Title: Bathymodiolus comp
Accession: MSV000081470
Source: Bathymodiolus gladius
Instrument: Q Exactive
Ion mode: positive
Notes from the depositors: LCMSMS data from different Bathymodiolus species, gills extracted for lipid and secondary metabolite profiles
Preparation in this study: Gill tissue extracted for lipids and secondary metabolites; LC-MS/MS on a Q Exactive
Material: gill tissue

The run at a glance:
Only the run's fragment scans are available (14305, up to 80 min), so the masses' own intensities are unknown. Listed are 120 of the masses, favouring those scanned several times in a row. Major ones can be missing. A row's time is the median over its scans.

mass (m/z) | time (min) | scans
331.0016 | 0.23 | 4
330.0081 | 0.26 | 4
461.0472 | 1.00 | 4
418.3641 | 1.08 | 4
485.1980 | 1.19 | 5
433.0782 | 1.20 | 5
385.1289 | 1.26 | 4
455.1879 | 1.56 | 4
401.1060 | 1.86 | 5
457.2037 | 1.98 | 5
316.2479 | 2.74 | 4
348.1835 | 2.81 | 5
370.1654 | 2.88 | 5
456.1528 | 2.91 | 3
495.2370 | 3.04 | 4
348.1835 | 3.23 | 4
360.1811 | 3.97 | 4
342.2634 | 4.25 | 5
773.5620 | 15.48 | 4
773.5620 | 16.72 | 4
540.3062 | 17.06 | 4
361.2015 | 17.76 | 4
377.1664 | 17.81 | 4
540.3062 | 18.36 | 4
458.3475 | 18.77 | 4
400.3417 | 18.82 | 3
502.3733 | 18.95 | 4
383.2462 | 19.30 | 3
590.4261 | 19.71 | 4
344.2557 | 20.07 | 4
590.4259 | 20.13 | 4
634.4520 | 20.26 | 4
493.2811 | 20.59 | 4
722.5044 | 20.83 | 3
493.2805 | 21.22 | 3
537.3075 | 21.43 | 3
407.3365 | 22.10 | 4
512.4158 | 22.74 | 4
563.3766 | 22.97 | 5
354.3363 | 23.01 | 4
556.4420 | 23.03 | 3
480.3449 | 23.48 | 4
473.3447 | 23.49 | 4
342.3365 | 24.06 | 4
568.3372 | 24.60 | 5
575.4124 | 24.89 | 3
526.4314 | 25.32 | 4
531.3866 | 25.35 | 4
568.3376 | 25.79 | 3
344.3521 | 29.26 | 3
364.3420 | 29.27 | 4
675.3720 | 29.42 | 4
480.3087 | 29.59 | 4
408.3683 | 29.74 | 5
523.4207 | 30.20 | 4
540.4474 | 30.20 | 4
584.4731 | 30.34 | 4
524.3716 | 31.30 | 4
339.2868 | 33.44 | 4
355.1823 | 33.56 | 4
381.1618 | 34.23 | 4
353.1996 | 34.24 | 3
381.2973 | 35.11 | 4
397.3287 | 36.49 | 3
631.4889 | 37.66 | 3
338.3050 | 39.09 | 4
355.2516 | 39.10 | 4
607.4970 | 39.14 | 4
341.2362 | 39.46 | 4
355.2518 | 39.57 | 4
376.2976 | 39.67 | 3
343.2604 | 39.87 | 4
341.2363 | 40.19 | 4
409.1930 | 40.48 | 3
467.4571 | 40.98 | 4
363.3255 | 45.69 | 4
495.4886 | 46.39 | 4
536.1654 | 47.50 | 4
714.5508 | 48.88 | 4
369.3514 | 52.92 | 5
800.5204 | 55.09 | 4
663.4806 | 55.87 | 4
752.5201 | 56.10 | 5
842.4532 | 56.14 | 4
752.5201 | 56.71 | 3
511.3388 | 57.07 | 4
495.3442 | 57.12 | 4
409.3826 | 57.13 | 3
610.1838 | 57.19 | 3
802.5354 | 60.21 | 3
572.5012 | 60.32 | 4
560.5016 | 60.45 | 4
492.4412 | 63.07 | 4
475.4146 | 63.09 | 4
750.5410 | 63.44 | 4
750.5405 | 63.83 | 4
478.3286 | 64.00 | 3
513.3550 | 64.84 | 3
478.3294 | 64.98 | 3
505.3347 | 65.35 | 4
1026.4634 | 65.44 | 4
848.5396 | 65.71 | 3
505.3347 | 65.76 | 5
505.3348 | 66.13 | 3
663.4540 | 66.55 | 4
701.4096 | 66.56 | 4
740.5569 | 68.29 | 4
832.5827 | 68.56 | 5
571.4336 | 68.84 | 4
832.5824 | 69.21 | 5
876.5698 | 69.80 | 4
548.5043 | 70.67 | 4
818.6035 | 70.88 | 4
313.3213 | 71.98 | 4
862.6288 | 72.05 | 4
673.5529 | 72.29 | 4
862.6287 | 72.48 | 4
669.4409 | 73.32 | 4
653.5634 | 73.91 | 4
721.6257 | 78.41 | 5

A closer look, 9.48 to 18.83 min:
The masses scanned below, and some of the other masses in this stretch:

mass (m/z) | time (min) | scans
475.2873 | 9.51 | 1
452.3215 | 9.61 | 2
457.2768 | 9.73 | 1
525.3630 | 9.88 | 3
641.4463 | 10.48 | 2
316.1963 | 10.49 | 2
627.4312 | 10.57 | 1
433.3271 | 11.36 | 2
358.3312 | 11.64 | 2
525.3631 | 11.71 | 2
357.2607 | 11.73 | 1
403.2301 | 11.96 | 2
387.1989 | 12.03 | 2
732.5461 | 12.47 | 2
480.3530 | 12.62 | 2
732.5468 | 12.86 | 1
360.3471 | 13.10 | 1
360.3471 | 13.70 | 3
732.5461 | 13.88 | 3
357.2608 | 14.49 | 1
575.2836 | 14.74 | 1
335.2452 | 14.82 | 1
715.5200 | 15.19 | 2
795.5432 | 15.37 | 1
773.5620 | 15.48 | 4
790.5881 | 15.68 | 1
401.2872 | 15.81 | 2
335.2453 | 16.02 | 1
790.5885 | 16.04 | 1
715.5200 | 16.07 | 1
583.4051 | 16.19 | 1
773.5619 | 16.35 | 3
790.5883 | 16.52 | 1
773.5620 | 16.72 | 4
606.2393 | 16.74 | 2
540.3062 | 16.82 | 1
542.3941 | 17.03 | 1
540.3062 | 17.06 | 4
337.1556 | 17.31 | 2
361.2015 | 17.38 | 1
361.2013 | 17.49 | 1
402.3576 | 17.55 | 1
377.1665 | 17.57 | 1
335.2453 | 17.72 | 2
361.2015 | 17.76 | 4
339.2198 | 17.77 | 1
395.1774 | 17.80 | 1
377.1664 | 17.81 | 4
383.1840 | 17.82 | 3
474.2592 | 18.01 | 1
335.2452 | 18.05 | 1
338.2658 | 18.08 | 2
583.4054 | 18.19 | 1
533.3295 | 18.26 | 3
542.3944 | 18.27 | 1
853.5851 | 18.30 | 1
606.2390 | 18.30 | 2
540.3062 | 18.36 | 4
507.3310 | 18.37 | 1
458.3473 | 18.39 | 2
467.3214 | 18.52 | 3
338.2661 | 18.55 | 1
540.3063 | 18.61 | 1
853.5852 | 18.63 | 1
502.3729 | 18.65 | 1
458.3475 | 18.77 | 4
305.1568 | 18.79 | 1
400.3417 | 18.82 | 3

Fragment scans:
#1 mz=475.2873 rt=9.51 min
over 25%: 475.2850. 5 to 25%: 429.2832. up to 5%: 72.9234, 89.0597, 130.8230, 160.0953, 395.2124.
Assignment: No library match. Tentative formulas, best first: C28H43O4S+, score 0.63. Top candidate: [M+H]+ of C28H42O4S. Losses from the precursor: CH2O2 to 429.2832. By mass alone: 89.0597 C4H9O2+.

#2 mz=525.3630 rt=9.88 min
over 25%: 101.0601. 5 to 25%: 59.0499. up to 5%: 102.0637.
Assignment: Tentative composition C26H53O10+.
Peak assignments:
  59.0499: C3H7O+
  101.0601: C5H9O2+

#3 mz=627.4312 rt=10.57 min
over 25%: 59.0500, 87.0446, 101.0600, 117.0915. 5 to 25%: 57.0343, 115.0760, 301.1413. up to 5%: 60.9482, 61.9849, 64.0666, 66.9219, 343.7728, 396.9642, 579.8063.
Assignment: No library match. No confident formula. By mass alone: 117.0915 C6H13O2+, 115.0760 C6H11O2+, 101.0600 C5H9O2+, 87.0446 C4H7O2+.

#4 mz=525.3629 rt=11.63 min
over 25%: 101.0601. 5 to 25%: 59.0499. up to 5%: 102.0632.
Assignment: Tentative composition C26H53O10+.
Peak assignments:
  59.0499: C3H7O+
  101.0601: C5H9O2+

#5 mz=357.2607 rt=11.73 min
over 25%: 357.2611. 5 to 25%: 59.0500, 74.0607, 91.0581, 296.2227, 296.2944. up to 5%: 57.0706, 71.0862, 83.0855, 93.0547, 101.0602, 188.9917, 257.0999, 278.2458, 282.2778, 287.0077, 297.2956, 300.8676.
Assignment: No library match. No confident formula. By mass alone: 93.0547 C3H9O3+, 74.0607 C3H8NO+, 71.0862 C5H11+.

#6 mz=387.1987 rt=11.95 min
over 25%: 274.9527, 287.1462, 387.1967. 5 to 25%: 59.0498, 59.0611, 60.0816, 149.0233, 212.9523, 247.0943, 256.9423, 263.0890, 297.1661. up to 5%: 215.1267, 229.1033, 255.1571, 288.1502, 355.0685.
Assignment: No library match. No confident formula. By mass alone: 149.0233 C8H5O3+, 59.0498 C3H7O+.

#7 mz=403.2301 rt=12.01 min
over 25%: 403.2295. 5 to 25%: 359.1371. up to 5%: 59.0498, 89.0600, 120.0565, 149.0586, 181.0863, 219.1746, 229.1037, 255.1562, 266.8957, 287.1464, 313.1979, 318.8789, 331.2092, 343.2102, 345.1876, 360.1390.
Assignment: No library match. No confident formula. By mass alone: 89.0600 C4H9O2+, 59.0498 C3H7O+.

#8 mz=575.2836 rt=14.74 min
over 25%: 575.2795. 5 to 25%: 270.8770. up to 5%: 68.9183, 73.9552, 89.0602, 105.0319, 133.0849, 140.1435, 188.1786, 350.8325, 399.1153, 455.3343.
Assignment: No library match. No confident formula. By mass alone: 140.1435 C9H18N+, 89.0602 C4H9O2+.

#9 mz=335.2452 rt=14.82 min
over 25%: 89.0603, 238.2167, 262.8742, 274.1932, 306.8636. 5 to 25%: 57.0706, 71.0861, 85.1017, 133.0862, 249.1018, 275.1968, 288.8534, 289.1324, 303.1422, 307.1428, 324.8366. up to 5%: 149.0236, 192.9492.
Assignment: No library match. No confident formula. By mass alone: 133.0862 C6H13O3+, 89.0603 C4H9O2+, 85.1017 C6H13+, 71.0861 C5H11+.

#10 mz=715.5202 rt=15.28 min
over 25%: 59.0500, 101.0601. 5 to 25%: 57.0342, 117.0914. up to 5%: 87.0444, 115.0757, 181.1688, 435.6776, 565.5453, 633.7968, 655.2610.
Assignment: Likely PPG (12), CC(O)COC(C)COC(C)COC(C)COC(C)COC(C)COC(C)COC(C)COC(C)COC(C)COC(C)COC(C)CO (C36H74O13, [M+H]+). Class: Organooxygen compounds.
Chance of each structure for C36H74O13 [M+H]+:
  PPG (12), CC(O)COC(C)COC(C)COC(C)COC(C)COC(C)COC(C)COC(C)COC(C)COC(C)COC(C)COC(C)CO, p=90%
  none of these, p=10%
Peak assignments:
  57.0342: C3H5O+
  59.0500: C3H7O+
  101.0601: C5H9O2+
  117.0914: C6H13O2+

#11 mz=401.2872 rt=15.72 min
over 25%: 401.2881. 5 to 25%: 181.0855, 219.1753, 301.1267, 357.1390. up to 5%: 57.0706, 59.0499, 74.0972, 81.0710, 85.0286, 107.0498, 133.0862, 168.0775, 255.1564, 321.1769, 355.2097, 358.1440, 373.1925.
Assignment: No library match. No confident formula. By mass alone: 168.0775 C7H10N3O2+, 133.0862 C6H13O3+, 85.0286 C4H5O2+, 74.0972 C4H12N+.

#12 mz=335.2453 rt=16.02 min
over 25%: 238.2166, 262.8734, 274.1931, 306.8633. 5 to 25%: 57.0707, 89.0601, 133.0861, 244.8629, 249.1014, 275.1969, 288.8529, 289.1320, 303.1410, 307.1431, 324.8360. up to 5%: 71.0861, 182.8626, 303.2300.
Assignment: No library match. No confident formula. By mass alone: 133.0861 C6H13O3+, 89.0601 C4H9O2+.

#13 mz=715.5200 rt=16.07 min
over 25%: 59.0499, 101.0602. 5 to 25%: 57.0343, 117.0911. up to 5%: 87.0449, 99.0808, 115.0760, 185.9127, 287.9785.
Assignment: Likely PPG (12), CC(O)COC(C)COC(C)COC(C)COC(C)COC(C)COC(C)COC(C)COC(C)COC(C)COC(C)COC(C)CO (C36H74O13, [M+H]+). Class: Organooxygen compounds.
Chance of each structure for C36H74O13 [M+H]+:
  PPG (12), CC(O)COC(C)COC(C)COC(C)COC(C)COC(C)COC(C)COC(C)COC(C)COC(C)COC(C)COC(C)CO, p=90%
  none of these, p=10%
Peak assignments:
  57.0343: C3H5O+
  59.0499: C3H7O+
  99.0808: C6H11O+
  101.0602: C5H9O2+
  117.0911: C6H13O2+

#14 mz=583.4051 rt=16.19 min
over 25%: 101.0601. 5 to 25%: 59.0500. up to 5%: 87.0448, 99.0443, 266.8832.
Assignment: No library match. Tentative formulas, best first: C29H59O11+, score 0.63. Top candidate: [M+H]+ of C29H58O11. Under C29H59O11+: fragment formulas: 101.0601 C5H9O2+, 59.0500 C3H7O+.

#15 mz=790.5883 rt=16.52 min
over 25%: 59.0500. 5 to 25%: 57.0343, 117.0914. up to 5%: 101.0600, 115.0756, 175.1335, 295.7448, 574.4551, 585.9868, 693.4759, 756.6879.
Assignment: Likely CC(O)COC(C)COC(C)COC(C)COC(C)COC(C)COC(C)COC(C)COC(C)COC(C)COC(C)COC(C)COC(C)CO (C39H80O14, [M+NH4]+). Class: Organooxygen compounds.
Chance of each structure for C39H80O14 [M+NH4]+:
  CC(O)COC(C)COC(C)COC(C)COC(C)COC(C)COC(C)COC(C)COC(C)COC(C)COC(C)COC(C)COC(C)CO, p=75%
  none of these, p=25%
Peak assignments:
  57.0343: C3H5O+
  59.0500: C3H7O+
  115.0756: C6H11O2+
  117.0914: C6H13O2+

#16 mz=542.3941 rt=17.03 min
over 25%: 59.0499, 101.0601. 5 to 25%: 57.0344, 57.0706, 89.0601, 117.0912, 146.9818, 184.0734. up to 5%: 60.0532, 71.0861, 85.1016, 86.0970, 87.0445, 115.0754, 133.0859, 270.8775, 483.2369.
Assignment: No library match. No confident formula. By mass alone: 117.0912 C6H13O2+, 101.0601 C5H9O2+, 89.0601 C4H9O2+.

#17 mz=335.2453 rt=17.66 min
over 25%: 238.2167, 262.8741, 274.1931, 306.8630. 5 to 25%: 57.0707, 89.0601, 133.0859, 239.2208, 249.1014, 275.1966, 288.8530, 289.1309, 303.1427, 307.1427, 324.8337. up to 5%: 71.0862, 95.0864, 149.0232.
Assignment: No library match. No confident formula. By mass alone: 133.0859 C6H13O3+, 89.0601 C4H9O2+.

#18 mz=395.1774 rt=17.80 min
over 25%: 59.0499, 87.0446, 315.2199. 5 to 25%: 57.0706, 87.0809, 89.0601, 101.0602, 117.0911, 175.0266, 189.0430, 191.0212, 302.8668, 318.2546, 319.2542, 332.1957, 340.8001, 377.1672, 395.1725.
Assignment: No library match. No confident formula. Losses from the precursor: H2O to 377.1672. By mass alone: 117.0911 C6H13O2+, 101.0602 C5H9O2+, 89.0601 C4H9O2+, 87.0809 C5H11O+, 87.0446 C4H7O2+.

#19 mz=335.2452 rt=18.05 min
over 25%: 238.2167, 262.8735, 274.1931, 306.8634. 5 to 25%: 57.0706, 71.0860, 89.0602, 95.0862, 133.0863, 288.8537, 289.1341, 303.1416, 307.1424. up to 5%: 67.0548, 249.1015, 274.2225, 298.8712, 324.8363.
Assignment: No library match. No confident formula. By mass alone: 133.0863 C6H13O3+, 95.0862 C7H11+, 89.0602 C4H9O2+, 71.0860 C5H11+.

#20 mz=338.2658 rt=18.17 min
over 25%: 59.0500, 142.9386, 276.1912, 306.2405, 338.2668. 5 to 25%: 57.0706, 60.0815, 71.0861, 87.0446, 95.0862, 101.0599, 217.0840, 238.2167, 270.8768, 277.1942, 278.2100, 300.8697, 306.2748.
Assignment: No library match. No confident formula. Losses from the precursor: CH4O to 306.2405. By mass alone: 101.0599 C5H9O2+, 95.0862 C7H11+, 87.0446 C4H7O2+, 71.0861 C5H11+.

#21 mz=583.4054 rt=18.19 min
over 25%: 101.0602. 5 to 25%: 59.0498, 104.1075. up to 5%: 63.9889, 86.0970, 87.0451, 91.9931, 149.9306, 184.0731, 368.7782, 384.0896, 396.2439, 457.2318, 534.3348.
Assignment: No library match. No confident formula. By mass alone: 104.1075 C5H14NO+, 101.0602 C5H9O2+, 59.0498 C3H7O+.

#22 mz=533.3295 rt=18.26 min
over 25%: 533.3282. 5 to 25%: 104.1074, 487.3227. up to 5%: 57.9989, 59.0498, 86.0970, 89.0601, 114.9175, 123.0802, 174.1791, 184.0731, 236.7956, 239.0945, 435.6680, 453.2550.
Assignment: Tentative composition C23H45N6O8+. The call may need more than this one scan.
Peak assignments:
  59.0498: C3H7O+
  86.0970: C5H12N+
  89.0601: C4H9O2+
  104.1074: C5H14NO+
  123.0802: C8H11O+
  533.3282: C23H45N6O8+ (precursor)

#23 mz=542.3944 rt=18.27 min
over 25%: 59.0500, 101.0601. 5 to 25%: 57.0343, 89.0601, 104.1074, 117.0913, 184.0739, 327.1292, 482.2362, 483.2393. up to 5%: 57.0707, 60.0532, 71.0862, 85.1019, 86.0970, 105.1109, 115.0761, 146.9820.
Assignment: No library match. No confident formula. By mass alone: 117.0913 C6H13O2+, 104.1074 C5H14NO+, 101.0601 C5H9O2+, 89.0601 C4H9O2+.

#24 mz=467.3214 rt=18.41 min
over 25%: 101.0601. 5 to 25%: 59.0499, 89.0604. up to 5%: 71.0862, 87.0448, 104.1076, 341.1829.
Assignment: Tentative composition C23H47O9+.
Chance of each structure for C23H46O9 [M+H]+:
  CC(=O)OC(C)COC(C)COC(C)COC(C)COC(C)COC(C)COC(C)CO (in silico), p=11%
  none of these, p=89%
Peak assignments:
  59.0499: C3H7O+
  89.0604: C4H9O2+
  101.0601: C5H9O2+

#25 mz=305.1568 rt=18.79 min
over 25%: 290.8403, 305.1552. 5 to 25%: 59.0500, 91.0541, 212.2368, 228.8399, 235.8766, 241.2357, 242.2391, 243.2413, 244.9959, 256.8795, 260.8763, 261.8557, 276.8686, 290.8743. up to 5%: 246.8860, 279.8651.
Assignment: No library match. No confident formula. By mass alone: 91.0541 C7H7+.

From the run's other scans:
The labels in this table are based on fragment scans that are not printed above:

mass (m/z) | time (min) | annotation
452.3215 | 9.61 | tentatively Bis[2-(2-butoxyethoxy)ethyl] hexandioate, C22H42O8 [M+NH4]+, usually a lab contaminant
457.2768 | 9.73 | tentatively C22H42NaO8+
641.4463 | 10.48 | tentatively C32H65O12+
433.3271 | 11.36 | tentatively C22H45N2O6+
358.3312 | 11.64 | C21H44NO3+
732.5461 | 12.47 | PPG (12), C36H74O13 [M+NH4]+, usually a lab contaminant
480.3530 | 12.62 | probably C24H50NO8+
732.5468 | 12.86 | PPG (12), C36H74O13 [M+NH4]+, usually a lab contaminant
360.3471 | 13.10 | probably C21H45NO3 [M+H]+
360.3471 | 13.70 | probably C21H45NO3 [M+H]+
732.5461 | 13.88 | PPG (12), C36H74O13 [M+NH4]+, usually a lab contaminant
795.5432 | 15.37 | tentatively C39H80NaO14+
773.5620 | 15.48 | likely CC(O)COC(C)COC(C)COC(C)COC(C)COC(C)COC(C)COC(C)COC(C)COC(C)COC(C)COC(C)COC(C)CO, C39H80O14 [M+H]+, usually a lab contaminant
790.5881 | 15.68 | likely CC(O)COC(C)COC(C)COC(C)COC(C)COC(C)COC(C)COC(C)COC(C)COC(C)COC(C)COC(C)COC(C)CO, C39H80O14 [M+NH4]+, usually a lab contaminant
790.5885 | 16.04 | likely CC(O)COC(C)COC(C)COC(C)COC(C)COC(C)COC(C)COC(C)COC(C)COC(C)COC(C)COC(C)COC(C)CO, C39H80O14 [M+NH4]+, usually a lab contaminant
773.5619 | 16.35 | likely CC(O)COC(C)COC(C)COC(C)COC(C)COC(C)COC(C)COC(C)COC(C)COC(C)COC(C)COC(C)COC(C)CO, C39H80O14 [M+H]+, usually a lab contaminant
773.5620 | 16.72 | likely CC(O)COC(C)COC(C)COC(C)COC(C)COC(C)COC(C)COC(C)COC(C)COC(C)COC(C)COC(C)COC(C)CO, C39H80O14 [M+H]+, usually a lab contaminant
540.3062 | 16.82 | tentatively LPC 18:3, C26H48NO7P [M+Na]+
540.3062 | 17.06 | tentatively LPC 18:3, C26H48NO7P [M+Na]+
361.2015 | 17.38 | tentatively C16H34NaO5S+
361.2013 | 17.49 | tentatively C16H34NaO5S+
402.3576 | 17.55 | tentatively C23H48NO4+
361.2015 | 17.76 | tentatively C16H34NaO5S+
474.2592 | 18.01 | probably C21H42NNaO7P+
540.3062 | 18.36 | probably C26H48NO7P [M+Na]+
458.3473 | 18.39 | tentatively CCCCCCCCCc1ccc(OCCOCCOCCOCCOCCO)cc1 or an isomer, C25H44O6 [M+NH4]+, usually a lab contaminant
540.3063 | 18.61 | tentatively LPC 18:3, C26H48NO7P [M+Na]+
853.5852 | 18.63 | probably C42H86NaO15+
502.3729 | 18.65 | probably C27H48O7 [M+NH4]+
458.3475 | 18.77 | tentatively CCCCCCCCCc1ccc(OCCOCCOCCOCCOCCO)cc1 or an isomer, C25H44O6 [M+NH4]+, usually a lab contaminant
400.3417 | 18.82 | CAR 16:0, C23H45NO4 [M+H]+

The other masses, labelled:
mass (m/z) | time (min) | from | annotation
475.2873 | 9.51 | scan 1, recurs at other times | no label (perhaps background, or a peak's tail)
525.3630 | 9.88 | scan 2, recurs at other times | tentatively C26H53O10+ (perhaps background, or a peak's tail)
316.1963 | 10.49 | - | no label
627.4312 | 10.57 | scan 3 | no label
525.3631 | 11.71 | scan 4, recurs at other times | tentatively C26H53O10+ (perhaps background, or a peak's tail)
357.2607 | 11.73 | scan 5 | no label
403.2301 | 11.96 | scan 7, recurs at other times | no label (perhaps background, or a peak's tail)
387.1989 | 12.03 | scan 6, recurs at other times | no label (perhaps background, or a peak's tail)
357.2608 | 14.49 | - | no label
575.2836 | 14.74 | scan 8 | no label
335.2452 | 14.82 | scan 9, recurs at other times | no label (perhaps background, or a peak's tail)
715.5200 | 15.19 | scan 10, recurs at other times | likely PPG (12), C36H74O13 [M+H]+, usually a lab contaminant (perhaps background, or a peak's tail)
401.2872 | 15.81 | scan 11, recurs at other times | no label (perhaps background, or a peak's tail)
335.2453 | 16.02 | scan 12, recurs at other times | no label (perhaps background, or a peak's tail)
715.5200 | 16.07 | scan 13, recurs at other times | likely PPG (12), C36H74O13 [M+H]+, usually a lab contaminant (perhaps background, or a peak's tail)
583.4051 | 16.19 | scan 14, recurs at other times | no label (perhaps background, or a peak's tail)
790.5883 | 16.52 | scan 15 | likely CC(O)COC(C)COC(C)COC(C)COC(C)COC(C)COC(C)COC(C)COC(C)COC(C)COC(C)COC(C)COC(C)CO, C39H80O14 [M+NH4]+, usually a lab contaminant
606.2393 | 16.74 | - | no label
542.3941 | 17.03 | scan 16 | no label
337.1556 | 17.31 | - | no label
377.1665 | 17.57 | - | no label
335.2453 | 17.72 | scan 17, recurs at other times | no label (perhaps background, or a peak's tail)
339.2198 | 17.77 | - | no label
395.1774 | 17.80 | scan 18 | no label
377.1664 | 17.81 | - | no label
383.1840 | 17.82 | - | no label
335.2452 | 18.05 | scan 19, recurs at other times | no label (perhaps background, or a peak's tail)
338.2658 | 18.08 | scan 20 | no label
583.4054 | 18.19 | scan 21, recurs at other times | no label (perhaps background, or a peak's tail)
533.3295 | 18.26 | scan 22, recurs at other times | tentatively C23H45N6O8+ (perhaps background, or a peak's tail)
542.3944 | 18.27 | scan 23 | no label
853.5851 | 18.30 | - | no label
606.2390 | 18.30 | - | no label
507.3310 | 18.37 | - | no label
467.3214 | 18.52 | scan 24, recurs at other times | tentatively C23H47O9+ (perhaps background, or a peak's tail)
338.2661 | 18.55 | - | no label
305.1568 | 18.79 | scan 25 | no label